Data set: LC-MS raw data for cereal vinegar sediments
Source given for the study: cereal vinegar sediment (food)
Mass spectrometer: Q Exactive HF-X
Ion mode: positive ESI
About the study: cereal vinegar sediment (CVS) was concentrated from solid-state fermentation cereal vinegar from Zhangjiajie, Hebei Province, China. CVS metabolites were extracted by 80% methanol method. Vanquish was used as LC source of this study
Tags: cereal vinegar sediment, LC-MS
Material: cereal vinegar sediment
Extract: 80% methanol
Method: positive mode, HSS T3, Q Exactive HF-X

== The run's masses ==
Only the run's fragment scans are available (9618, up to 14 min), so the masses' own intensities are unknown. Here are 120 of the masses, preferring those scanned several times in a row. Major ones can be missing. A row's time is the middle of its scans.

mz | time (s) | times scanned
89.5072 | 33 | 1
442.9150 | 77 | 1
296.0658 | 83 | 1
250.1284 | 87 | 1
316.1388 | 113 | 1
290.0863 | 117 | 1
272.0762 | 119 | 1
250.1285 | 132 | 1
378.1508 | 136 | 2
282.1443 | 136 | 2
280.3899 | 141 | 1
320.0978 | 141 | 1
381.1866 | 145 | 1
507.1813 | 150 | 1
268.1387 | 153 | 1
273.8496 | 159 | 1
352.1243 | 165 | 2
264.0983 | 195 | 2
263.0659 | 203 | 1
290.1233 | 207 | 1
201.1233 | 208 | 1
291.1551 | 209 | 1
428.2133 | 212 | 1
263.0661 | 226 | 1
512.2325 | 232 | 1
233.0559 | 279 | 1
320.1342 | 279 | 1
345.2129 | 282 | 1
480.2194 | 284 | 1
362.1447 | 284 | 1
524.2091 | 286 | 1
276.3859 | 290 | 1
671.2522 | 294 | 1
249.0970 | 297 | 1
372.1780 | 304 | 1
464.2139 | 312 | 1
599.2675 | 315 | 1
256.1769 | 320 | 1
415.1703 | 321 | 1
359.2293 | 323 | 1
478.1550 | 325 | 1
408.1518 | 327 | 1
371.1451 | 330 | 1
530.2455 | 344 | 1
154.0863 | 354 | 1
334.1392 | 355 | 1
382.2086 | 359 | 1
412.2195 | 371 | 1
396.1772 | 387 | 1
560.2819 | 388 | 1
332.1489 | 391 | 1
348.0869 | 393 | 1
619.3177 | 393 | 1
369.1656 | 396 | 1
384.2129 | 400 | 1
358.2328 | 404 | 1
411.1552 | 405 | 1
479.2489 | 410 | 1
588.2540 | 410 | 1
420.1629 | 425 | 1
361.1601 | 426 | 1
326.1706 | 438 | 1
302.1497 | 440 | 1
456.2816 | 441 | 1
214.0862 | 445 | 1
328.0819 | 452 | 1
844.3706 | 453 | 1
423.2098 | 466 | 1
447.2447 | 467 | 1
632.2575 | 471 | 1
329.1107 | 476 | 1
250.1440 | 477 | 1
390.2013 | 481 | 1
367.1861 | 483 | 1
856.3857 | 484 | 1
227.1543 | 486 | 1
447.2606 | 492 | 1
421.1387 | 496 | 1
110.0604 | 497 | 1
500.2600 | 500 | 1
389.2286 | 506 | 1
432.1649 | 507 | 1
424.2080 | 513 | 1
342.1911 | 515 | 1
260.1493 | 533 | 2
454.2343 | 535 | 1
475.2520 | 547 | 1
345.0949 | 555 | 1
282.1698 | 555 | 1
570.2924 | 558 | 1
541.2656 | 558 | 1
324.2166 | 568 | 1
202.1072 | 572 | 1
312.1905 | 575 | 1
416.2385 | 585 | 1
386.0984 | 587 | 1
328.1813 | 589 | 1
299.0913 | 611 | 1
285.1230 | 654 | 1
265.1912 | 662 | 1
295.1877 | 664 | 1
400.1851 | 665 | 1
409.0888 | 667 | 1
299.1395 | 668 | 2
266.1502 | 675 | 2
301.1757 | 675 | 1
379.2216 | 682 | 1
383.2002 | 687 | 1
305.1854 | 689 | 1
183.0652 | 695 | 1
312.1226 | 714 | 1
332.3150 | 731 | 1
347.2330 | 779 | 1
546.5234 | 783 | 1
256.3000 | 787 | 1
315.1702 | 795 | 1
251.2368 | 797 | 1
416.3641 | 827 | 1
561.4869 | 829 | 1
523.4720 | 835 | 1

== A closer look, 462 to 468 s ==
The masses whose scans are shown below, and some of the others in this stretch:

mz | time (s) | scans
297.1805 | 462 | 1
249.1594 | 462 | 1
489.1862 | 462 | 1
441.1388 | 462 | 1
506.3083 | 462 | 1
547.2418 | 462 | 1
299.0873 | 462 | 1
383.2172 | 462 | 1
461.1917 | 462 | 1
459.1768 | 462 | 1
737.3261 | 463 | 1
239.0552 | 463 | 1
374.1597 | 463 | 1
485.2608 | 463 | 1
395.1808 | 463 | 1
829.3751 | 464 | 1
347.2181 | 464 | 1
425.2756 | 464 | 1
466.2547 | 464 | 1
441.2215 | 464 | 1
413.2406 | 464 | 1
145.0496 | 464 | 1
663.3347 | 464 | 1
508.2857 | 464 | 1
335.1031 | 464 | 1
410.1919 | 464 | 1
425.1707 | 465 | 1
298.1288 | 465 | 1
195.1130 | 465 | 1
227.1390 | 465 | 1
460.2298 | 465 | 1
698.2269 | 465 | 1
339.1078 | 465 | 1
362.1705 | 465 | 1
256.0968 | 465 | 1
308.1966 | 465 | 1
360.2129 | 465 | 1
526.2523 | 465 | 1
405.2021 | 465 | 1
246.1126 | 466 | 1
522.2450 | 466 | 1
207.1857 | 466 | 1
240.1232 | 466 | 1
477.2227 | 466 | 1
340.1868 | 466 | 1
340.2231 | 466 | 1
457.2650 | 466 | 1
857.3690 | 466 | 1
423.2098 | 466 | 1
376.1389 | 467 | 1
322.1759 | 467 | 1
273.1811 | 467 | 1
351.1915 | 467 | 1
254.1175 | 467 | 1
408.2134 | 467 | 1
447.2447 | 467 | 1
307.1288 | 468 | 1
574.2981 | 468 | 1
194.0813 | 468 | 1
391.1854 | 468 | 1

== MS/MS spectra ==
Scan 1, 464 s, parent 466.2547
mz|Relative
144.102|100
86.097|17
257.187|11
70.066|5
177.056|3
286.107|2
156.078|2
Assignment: C23H36N3O7+; most likely C23H35N3O7 as [M+H]+. No structure assigned. Confidence 0.89.
Peak formulas, by exact mass:
- 257.187: C13H25N2O3+
- 144.102: C7H14NO2+
- 86.097: C5H12N+
- 70.066: C4H8N+

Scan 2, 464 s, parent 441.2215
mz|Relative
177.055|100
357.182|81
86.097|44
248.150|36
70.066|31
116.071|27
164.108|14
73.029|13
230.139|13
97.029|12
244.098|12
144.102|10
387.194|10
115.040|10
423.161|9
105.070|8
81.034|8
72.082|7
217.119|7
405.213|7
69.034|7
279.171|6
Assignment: By mass alone: 164.108 C10H14NO+, 116.071 C5H10NO2+, 115.040 C5H7O3+, 105.070 C8H9+, 97.029 C5H5O2+, 86.097 C5H12N+, 81.034 C5H5O+, 73.029 C3H5O2+, 72.082 C4H10N+, 70.066 C4H8N+, 69.034 C4H5O+. No confident formula. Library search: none.

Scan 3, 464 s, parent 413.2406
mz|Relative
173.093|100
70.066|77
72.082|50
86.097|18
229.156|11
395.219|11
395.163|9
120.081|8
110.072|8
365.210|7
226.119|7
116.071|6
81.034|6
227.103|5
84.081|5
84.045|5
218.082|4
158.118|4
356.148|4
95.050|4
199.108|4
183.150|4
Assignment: By mass alone: 173.093 C7H13N2O3+, 120.081 C8H10N+, 116.071 C5H10NO2+, 110.072 C5H8N3+, 86.097 C5H12N+, 81.034 C5H5O+, 72.082 C4H10N+, 70.066 C4H8N+. No confident formula. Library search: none.

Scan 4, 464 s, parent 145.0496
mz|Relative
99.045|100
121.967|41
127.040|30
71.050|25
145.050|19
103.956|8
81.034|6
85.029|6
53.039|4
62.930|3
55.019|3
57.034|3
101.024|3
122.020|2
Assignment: Ion formula C6H9O4+; adduct and structure open. Confidence 1.00.
Peak formulas, by exact mass:
- 145.050: C6H9O4+ (precursor)
- 127.040: C6H7O3+
- 99.045: C5H7O2+
- 85.029: C4H5O2+
- 81.034: C5H5O+
- 71.050: C4H7O+

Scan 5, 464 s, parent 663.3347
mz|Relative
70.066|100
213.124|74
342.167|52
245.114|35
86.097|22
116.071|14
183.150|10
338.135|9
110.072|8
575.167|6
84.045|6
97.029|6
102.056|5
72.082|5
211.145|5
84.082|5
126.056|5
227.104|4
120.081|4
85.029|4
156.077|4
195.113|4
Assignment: By mass alone: 116.071 C5H10NO2+, 110.072 C5H8N3+, 102.056 C4H8NO2+, 97.029 C5H5O2+, 86.097 C5H12N+, 84.045 C4H6NO+, 72.082 C4H10N+, 70.066 C4H8N+. No confident formula. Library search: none.

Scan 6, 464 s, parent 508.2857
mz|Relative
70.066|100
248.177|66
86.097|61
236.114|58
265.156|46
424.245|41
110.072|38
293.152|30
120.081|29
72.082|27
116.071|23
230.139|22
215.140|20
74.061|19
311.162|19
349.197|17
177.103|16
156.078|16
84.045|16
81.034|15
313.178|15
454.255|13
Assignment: By mass alone: 156.078 C6H10N3O2+, 120.081 C8H10N+, 116.071 C5H10NO2+, 110.072 C5H8N3+, 86.097 C5H12N+, 84.045 C4H6NO+, 81.034 C5H5O+, 74.061 C3H8NO+, 72.082 C4H10N+, 70.066 C4H8N+. No confident formula. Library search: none.

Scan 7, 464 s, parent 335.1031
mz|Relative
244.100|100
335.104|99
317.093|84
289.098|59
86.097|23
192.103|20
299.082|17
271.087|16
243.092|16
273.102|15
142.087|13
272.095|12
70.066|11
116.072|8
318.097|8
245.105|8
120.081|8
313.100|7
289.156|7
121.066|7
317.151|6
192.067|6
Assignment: C19H15N2O4+; most likely C19H14N2O4 as [M+H]+. No structure assigned. Confidence 0.86.
Peak formulas, by exact mass:
- 335.104: C19H15N2O4+ (precursor)
- 317.093: C19H13N2O3+
- 299.082: C19H11N2O2+
- 289.098: C18H13N2O2+
- 272.095: C18H12N2O+•
- 271.087: C18H11N2O+
- 244.100: C17H12N2+•
- 243.092: C17H11N2+
- 192.067: C10H10NO3+
- 121.066: C8H9O+

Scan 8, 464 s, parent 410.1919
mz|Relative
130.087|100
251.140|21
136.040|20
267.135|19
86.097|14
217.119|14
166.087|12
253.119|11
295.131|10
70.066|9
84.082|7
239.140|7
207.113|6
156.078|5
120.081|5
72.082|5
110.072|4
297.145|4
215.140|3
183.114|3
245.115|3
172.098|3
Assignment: C19H28N3O7+; most likely C19H27N3O7 as [M+H]+. No structure assigned. Confidence 0.92.
Peak formulas, by exact mass:
- 295.131: C14H19N2O5+
- 267.135: C13H19N2O4+
- 253.119: C12H17N2O4+
- 251.140: C13H19N2O3+
- 239.140: C12H19N2O3+
- 217.119: C9H17N2O4+
- 207.113: C11H15N2O2+
- 166.087: C9H12NO2+
- 156.078: C6H10N3O2+
- 136.040: C7H6NO2+
- 130.087: C6H12NO2+
- 120.081: C8H10N+
- 110.072: C5H8N3+
- 86.097: C5H12N+
- 84.082: C5H10N+
- 72.082: C4H10N+
- 70.066: C4H8N+

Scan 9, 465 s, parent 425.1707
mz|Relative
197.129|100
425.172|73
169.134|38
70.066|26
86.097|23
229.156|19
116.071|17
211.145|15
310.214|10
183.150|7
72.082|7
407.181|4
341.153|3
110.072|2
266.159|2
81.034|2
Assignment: By mass alone: 169.134 C9H17N2O+, 116.071 C5H10NO2+, 86.097 C5H12N+, 72.082 C4H10N+, 70.066 C4H8N+. No confident formula. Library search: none.

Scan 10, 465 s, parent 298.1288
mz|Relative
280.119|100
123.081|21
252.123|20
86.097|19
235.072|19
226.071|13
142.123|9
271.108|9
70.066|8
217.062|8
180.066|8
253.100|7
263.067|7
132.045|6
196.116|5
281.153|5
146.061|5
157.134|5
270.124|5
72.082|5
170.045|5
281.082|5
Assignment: Tentative composition C14H20NO6+. Confidence 0.81.
Peak formulas, by exact mass:
- 280.119: C14H18NO5+
- 180.066: C9H10NO3+
- 170.045: C7H8NO4+
- 146.061: C9H8NO+
- 142.123: C8H16NO+
- 132.045: C8H6NO+
- 123.081: C8H11O+
- 86.097: C5H12N+
- 72.082: C4H10N+
- 70.066: C4H8N+

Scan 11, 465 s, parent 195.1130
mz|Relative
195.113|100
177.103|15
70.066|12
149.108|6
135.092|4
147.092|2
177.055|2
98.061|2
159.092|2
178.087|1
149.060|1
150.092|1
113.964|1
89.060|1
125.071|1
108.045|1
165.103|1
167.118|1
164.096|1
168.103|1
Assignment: Ion formula C10H15N2O2+; adduct and structure open. Confidence 0.99.
Peak formulas, by exact mass:
- 195.113: C10H15N2O2+ (precursor)
- 178.087: C10H12NO2+
- 177.103: C10H13N2O+
- 159.092: C10H11N2+
- 150.092: C9H12NO+
- 149.108: C9H13N2+
- 149.060: C9H9O2+
- 147.092: C9H11N2+
- 135.092: C8H11N2+
- 98.061: C5H8NO+
- 70.066: C4H8N+

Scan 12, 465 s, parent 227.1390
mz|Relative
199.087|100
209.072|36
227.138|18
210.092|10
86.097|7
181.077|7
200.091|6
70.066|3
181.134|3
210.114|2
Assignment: Tentative composition C11H19N2O3+. May be an in-source fragment.

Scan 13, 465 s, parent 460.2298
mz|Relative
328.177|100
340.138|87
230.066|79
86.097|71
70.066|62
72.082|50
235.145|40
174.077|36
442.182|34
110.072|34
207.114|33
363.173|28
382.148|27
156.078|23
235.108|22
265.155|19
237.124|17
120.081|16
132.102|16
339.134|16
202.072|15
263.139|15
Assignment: By mass alone: 132.102 C6H14NO2+, 120.081 C8H10N+, 110.072 C5H8N3+, 86.097 C5H12N+, 72.082 C4H10N+, 70.066 C4H8N+. No confident formula. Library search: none.

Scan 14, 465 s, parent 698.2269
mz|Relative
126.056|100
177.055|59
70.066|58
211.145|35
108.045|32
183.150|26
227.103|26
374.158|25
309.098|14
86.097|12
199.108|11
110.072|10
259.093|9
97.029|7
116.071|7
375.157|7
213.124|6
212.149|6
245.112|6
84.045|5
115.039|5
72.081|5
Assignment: By mass alone: 126.056 C6H8NO2+, 116.071 C5H10NO2+, 110.072 C5H8N3+, 108.045 C6H6NO+, 97.029 C5H5O2+, 86.097 C5H12N+, 84.045 C4H6NO+, 70.066 C4H8N+. No confident formula. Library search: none.

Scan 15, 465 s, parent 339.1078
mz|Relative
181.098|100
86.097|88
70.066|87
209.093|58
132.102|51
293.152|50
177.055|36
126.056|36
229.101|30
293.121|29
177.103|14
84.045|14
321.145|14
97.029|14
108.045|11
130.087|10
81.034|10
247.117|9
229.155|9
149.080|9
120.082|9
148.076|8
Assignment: Neutral losses: C6H10O5 to 177.055. By mass alone: 132.102 C6H14NO2+, 130.087 C6H12NO2+, 126.056 C6H8NO2+, 120.082 C8H10N+, 108.045 C6H6NO+, 97.029 C5H5O2+, 86.097 C5H12N+, 84.045 C4H6NO+, 81.034 C5H5O+, 70.066 C4H8N+. No confident formula. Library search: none.

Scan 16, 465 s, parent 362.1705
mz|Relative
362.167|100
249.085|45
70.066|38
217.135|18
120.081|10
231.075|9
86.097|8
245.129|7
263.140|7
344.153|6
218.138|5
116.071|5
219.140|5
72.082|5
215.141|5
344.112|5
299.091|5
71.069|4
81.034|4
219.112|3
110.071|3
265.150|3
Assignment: By mass alone: 120.081 C8H10N+, 116.071 C5H10NO2+, 110.071 C5H8N3+, 86.097 C5H12N+, 81.034 C5H5O+, 72.082 C4H10N+, 70.066 C4H8N+. No confident formula. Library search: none.

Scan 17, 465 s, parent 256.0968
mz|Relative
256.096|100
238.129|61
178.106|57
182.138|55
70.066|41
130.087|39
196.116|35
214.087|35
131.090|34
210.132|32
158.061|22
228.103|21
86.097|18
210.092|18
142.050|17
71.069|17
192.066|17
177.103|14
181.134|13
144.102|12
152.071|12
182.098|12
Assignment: Neutral losses: CO to 228.103, C2H2O to 214.087, CH2O2 to 210.092, C2H2O3 to 182.098. By mass alone: 144.102 C7H14NO2+, 130.087 C6H12NO2+, 86.097 C5H12N+, 70.066 C4H8N+. No confident formula. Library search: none.

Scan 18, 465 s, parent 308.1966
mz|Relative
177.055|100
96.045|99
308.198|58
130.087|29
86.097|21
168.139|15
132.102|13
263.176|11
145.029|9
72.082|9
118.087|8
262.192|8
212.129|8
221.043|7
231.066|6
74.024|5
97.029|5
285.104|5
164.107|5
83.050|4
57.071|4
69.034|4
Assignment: Tentative composition C16H26N3O3+. Confidence 0.82.
Peak formulas, by exact mass:
- 308.198: C16H26N3O3+ (precursor)
- 263.176: C15H23N2O2+
- 262.192: C15H24N3O+
- 212.129: C11H18NO3+
- 177.055: C10H9O3+
- 168.139: C10H18NO+
- 164.107: C10H14NO+
- 145.029: C9H5O2+
- 132.102: C6H14NO2+
- 130.087: C6H12NO2+
- 118.087: C5H12NO2+
- 97.029: C5H5O2+
- 96.045: C5H6NO+
- 86.097: C5H12N+
- 83.050: C5H7O+
- 74.024: C2H4NO2+
- 72.082: C4H10N+
- 69.034: C4H5O+
- 57.071: C4H9+

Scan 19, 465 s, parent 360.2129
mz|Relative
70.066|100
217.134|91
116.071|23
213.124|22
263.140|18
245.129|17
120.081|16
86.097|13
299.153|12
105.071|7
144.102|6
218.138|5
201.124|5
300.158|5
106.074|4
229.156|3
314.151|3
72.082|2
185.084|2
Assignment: C16H30N3O6+; most likely C16H29N3O6 as [M+H]+. No structure assigned. Confidence 0.84.
Peak formulas, by exact mass:
- 263.140: C14H19N2O3+
- 245.129: C14H17N2O2+
- 217.134: C13H17N2O+
- 213.124: C10H17N2O3+
- 201.124: C9H17N2O3+
- 144.102: C7H14NO2+
- 120.081: C8H10N+
- 116.071: C5H10NO2+
- 105.071: C8H9+
- 86.097: C5H12N+
- 70.066: C4H8N+

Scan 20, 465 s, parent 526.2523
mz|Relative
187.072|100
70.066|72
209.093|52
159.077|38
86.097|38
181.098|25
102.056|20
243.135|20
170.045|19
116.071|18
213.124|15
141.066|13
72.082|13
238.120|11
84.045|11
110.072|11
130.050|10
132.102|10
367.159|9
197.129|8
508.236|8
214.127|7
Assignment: By mass alone: 159.077 C6H11N2O3+, 141.066 C6H9N2O2+, 132.102 C6H14NO2+, 130.050 C5H8NO3+, 116.071 C5H10NO2+, 110.072 C5H8N3+, 102.056 C4H8NO2+, 86.097 C5H12N+, 84.045 C4H6NO+, 72.082 C4H10N+, 70.066 C4H8N+. No confident formula. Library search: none.

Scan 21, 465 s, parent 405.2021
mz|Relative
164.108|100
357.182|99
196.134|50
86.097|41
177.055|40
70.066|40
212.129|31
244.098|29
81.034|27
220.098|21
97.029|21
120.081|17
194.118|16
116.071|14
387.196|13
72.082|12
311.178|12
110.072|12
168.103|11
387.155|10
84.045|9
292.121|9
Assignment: C21H29N2O6+; most likely C21H28N2O6 as [M+H]+. No structure assigned. Confidence 0.80.
Peak formulas, by exact mass:
- 357.182: C20H25N2O4+
- 311.178: C19H23N2O2+
- 244.098: C14H14NO3+
- 220.098: C12H14NO3+
- 212.129: C11H18NO3+
- 196.134: C11H18NO2+
- 194.118: C11H16NO2+
- 177.055: C10H9O3+
- 168.103: C9H14NO2+
- 164.108: C10H14NO+
- 120.081: C8H10N+
- 116.071: C5H10NO2+
- 97.029: C5H5O2+
- 86.097: C5H12N+
- 84.045: C4H6NO+
- 81.034: C5H5O+
- 72.082: C4H10N+
- 70.066: C4H8N+

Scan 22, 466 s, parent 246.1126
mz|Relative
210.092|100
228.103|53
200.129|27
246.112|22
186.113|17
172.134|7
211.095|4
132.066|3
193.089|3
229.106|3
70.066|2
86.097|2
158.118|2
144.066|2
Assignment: Tentative composition C14H16NO3+. Confidence 0.83.
Peak formulas, by exact mass:
- 246.112: C14H16NO3+ (precursor)
- 228.103: C14H14NO2+
- 210.092: C14H12NO+

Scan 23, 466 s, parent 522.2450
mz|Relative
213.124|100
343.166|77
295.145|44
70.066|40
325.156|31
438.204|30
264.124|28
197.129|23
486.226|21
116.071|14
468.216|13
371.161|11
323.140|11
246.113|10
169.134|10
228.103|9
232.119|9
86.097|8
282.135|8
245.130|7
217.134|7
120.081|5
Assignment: C25H36N3O9+; most likely C25H35N3O9 as [M+H]+. No structure assigned. Confidence 0.96.
Possible structures for C25H35N3O9 [M+H]+ (probability):
- 16% O=C(CNC(Cc1ccccc1)C(=O)N1CCCC1C(=O)N1CCCC1C(=O)O)C(O)C(O)C(O)CO (in silico)
- 84% not listed
Peak formulas, by exact mass:
- 486.226: C25H32N3O7+
- 468.216: C25H30N3O6+
- 438.204: C24H28N3O5+
- 371.161: C20H23N2O5+
- 343.166: C19H23N2O4+
- 325.156: C19H21N2O3+
- 295.145: C18H19N2O2+
- 282.135: C14H20NO5+
- 264.124: C14H18NO4+
- 246.113: C14H16NO3+
- 245.130: C14H17N2O2+
- 232.119: C10H18NO5+
- 228.103: C14H14NO2+
- 217.134: C13H17N2O+
- 213.124: C10H17N2O3+
- 197.129: C10H17N2O2+
- 169.134: C9H17N2O+
- 120.081: C8H10N+
- 116.071: C5H10NO2+
- 86.097: C5H12N+
- 70.066: C4H8N+

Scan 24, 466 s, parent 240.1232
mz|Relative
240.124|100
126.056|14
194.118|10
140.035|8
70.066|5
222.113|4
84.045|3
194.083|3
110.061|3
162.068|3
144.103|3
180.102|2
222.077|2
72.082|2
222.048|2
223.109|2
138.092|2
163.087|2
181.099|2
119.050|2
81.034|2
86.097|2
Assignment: C12H18NO4+; most likely C12H17NO4 as [M+H]+. No structure assigned. Confidence 0.88.
Peak formulas, by exact mass:
- 240.124: C12H18NO4+ (precursor)
- 222.113: C12H16NO3+
- 194.118: C11H16NO2+
- 194.083: C10H12NO3+
- 180.102: C10H14NO2+
- 162.068: C10H10O2+•
- 144.103: C7H14NO2+
- 140.035: C6H6NO3+
- 138.092: C8H12NO+
- 126.056: C6H8NO2+
- 119.050: C8H7O+
- 110.061: C6H8NO+
- 86.097: C5H12N+
- 84.045: C4H6NO+
- 81.034: C5H5O+
- 72.082: C4H10N+
- 70.066: C4H8N+

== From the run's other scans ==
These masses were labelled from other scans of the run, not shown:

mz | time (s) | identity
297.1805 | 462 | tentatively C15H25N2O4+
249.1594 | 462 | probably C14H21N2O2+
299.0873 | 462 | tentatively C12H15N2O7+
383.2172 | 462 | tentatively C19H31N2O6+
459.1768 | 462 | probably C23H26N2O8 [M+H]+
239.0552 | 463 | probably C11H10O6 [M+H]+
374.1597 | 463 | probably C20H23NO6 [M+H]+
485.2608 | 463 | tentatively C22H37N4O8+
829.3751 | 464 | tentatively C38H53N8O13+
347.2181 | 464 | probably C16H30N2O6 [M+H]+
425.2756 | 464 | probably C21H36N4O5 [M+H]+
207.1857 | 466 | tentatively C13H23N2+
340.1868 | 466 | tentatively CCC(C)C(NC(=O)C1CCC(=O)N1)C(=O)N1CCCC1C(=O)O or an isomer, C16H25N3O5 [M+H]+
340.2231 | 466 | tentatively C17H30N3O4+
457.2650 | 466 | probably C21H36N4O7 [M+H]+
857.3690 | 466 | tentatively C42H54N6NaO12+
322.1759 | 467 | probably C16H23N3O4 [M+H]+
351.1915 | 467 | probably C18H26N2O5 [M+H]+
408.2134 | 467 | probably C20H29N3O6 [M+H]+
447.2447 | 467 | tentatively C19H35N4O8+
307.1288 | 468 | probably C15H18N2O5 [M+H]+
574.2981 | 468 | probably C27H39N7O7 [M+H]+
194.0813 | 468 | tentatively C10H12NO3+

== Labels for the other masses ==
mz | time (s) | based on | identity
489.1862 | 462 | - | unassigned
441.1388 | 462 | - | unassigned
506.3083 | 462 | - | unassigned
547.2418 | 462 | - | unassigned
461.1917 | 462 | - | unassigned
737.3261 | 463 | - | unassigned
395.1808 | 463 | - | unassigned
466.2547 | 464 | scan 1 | probably C23H35N3O7 [M+H]+
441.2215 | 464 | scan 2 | unassigned
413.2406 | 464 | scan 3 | unassigned
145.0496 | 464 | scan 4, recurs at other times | C6H9O4+ (perhaps background, or a peak's tail)
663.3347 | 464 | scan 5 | unassigned
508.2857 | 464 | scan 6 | unassigned
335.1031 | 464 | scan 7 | probably C19H14N2O4 [M+H]+
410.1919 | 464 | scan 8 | probably C19H27N3O7 [M+H]+
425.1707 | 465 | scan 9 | unassigned
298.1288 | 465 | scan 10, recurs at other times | tentatively C14H20NO6+ (perhaps background, or a peak's tail)
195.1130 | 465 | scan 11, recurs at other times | C10H15N2O2+ (perhaps background, or a peak's tail)
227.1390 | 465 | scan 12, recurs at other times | tentatively C11H19N2O3+ (perhaps background, or a peak's tail)
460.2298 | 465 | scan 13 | unassigned
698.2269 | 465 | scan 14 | unassigned
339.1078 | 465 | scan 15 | unassigned
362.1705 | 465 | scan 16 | unassigned
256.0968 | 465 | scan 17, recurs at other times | unassigned (perhaps background, or a peak's tail)
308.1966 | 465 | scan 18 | tentatively C16H26N3O3+
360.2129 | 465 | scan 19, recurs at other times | probably C16H29N3O6 [M+H]+ (perhaps background, or a peak's tail)
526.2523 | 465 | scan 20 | unassigned
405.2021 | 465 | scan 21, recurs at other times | probably C21H28N2O6 [M+H]+ (perhaps background, or a peak's tail)
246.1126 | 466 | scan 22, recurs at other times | tentatively C14H16NO3+ (perhaps background, or a peak's tail)
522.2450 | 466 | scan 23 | probably C25H35N3O9 [M+H]+
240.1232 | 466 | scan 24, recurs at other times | probably C12H17NO4 [M+H]+ (perhaps background, or a peak's tail)
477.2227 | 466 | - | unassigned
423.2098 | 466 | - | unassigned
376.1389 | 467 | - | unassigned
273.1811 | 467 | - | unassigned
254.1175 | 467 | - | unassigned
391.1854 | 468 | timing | probably [M+NH4]+ of the molecule that gives 374.1597 (C20H23NO6)

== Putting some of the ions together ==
- At 463 s, 2 masses probably come from one molecule, C20H23NO6: 374.1597 [M+H]+ and 391.1854 [M+NH4]+.